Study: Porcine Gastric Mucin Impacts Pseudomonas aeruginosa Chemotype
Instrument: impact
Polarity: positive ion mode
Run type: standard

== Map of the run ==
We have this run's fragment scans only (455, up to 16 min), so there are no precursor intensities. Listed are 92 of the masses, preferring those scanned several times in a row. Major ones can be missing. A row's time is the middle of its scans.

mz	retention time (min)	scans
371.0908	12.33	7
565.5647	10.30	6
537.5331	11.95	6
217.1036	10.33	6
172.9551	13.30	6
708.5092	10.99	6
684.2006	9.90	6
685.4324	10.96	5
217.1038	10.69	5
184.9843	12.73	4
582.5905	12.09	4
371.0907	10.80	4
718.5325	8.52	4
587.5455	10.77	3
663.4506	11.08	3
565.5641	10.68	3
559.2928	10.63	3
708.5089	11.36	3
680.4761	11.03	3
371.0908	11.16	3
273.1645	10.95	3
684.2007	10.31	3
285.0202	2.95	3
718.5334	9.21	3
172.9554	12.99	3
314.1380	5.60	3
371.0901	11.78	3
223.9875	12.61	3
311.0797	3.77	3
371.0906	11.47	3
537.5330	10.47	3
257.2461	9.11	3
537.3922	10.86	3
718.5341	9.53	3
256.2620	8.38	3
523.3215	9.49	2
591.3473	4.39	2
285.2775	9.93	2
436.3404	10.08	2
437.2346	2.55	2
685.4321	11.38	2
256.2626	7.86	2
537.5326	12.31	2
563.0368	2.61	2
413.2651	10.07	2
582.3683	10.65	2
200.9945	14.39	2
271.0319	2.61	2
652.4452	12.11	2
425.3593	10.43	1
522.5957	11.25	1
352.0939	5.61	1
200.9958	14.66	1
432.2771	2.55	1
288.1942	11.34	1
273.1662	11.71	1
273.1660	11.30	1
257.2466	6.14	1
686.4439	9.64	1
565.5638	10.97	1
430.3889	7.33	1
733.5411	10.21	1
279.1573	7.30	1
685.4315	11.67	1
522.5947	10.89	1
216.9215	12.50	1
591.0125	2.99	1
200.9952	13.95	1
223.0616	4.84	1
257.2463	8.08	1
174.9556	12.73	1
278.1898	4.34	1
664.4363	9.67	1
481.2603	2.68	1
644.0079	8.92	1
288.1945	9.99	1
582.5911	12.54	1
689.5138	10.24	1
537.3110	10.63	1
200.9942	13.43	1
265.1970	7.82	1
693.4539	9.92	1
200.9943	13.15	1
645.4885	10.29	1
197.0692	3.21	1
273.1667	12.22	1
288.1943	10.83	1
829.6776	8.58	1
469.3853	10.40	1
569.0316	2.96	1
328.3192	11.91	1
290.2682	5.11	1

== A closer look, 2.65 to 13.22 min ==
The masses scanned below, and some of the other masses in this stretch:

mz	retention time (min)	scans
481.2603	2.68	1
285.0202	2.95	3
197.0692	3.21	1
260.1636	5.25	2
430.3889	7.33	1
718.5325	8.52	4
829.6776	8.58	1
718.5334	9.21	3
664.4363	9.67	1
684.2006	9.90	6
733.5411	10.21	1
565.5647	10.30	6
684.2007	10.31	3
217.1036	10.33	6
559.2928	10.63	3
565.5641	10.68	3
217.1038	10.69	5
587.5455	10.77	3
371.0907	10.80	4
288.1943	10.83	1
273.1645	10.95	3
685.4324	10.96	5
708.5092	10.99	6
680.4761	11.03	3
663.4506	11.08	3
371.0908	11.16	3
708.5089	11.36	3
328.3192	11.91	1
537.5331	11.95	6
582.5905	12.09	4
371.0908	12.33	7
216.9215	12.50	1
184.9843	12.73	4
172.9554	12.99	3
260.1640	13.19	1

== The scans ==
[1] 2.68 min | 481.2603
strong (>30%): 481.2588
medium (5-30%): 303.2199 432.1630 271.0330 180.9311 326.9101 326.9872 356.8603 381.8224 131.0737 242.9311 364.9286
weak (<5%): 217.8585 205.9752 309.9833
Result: Tentative composition C20H42NaO11+. This ion alone may not settle the call.

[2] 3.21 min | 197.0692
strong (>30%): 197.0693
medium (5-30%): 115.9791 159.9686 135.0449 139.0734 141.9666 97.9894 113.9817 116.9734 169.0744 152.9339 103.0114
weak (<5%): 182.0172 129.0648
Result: Losses from the precursor: CO to 169.0744. Formula: undetermined. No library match.

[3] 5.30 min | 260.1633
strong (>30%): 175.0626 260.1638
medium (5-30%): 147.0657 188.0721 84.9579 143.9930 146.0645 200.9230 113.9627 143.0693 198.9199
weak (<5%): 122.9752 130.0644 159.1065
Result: [M+H]+ of C16H21NO2; a weak lead is 2-heptyl-3-hydroxy-4(1H)-Quinolone, CCCCCCCc1nc2ccccc2c(O)c1O or something close to it. This scan alone may not settle the call. Confidence 0.66.
Candidates for C16H21NO2 [M+H]+, with the chance of each: 2-heptyl-3-hydroxy-4(1H)-Quinolone, CCCCCCCc1nc2ccccc2c(O)c1O (36%) | other (64%)
Fragment ions: 130.0644 C9H8N+ (loss of C7H14O2) | 175.0626 C10H9NO2+• | 260.1638 precursor

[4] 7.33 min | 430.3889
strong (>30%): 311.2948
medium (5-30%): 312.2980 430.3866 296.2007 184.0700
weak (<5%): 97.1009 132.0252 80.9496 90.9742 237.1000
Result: Formula candidates: C25H52NO4+ 0.10. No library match.

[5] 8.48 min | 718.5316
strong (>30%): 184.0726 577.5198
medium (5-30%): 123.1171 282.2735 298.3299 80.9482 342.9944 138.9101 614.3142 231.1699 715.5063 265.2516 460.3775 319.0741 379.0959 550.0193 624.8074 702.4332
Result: Ion formula C39H77NO8P+; adduct and structure open. Confidence 0.92. Class: Glycerophospholipids. This scan alone may not settle the call.
Fragment ions: 123.1171 C9H15+ | 184.0726 C5H15NO4P+ | 265.2516 C18H33O+ | 577.5198 C37H69O4+ (loss of C2H8NO4P)

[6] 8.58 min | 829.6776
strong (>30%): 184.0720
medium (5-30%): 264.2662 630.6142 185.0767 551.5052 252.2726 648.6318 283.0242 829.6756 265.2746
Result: Tentative composition C47H94N2O7P+. Confidence 0.80.
Fragment ions: 184.0720 C5H15NO4P+ | 630.6142 C42H80NO2+ (loss of C5H14NO5P) | 829.6756 precursor

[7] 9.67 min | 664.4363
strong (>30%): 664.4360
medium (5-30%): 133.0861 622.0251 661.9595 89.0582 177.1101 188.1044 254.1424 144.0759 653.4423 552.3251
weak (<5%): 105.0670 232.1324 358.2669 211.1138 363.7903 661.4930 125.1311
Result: By mass alone: 144.0759 C5H10N3O2+, 133.0861 C6H13O3+. Formula: undetermined. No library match.

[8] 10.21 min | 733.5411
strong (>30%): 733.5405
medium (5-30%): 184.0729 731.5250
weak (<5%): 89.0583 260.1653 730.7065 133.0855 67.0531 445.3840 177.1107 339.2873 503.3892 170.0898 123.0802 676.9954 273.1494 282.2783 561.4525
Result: By mass alone: 133.0855 C6H13O3+, 123.0802 C8H11O+. Formula: undetermined. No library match.

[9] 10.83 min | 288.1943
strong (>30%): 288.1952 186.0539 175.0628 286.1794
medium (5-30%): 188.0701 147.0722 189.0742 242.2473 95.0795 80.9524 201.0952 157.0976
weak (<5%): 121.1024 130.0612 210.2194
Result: Tentative composition C18H26NO2+. This spectrum alone may not be enough to confirm it.

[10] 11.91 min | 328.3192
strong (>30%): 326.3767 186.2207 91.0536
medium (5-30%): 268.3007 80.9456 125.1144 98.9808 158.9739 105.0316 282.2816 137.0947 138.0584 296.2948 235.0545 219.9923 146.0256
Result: Tentative composition C20H42NO2+. Some main peaks are unassigned, so the spectrum may be mixed.

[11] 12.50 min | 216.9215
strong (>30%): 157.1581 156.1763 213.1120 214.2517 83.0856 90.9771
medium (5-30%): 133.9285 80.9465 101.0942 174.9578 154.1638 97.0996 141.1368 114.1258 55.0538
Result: Formula: undetermined. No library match.

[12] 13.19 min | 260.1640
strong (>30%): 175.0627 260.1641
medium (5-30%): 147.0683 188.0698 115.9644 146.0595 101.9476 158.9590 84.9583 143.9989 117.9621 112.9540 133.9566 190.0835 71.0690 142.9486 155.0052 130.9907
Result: Likely 2-heptyl-3-hydroxy-4(1H)-Quinolone, CCCCCCCc1nc2ccccc2c(O)c1O or a close isomer (C16H21NO2, [M+H]+). Confidence 0.74. Class: Quinolines and derivatives.
Candidates for C16H21NO2 [M+H]+, with the chance of each: 2-heptyl-3-hydroxy-4(1H)-Quinolone, CCCCCCCc1nc2ccccc2c(O)c1O (45%) | other (55%)
Fragment ions: 146.0595 C9H8NO+ (loss of C7H14O) | 147.0683 C9H9NO+• | 175.0627 C10H9NO2+• | 188.0698 C11H10NO2+ (loss of C5H12) | 260.1641 precursor

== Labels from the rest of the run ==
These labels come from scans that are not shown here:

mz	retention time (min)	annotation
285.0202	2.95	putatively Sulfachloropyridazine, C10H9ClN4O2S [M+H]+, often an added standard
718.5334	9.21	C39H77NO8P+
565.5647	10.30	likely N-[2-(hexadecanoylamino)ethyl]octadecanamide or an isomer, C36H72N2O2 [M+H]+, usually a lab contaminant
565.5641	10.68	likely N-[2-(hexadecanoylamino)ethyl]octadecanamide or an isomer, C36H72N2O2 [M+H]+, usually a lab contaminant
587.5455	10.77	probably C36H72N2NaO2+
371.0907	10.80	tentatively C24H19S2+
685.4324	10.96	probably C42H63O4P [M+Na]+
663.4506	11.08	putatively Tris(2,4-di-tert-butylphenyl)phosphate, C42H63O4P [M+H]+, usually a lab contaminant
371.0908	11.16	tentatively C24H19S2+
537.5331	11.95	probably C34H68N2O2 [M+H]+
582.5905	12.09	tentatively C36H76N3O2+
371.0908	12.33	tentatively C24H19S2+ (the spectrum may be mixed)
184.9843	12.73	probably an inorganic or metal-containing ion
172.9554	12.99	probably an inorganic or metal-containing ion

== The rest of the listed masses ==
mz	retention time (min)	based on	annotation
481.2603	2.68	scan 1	tentatively C20H42NaO11+
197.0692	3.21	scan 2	unknown
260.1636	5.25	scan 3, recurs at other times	tentatively 2-heptyl-3-hydroxy-4(1H)-Quinolone or an isomer, C16H21NO2 [M+H]+ (perhaps background, or a peak's tail)
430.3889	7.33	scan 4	unknown
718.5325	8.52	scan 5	probably C39H77NO8P+
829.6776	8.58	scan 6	tentatively C47H94N2O7P+
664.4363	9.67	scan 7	unknown
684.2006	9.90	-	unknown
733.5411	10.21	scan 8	unknown
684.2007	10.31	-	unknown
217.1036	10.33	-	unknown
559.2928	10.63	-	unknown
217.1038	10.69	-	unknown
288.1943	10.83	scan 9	tentatively C18H26NO2+
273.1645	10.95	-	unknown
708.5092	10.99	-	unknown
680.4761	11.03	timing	probably [M+NH4]+ of the molecule that gives 663.4506 (putatively Tris(2,4-di-tert-butylphenyl)phosphate), usually a lab contaminant
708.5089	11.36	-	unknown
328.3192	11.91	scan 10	tentatively C20H42NO2+ (the spectrum may be mixed)
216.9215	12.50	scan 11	unknown
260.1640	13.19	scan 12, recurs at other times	likely 2-heptyl-3-hydroxy-4(1H)-Quinolone or an isomer, C16H21NO2 [M+H]+ (perhaps background, or a peak's tail)

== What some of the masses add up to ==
- At 11.08 min, 2 masses probably come from one molecule, putatively Tris(2,4-di-tert-butylphenyl)phosphate (C42H63O4P), usually a lab contaminant: 663.4506 [M+H]+ and 680.4761 [M+NH4]+.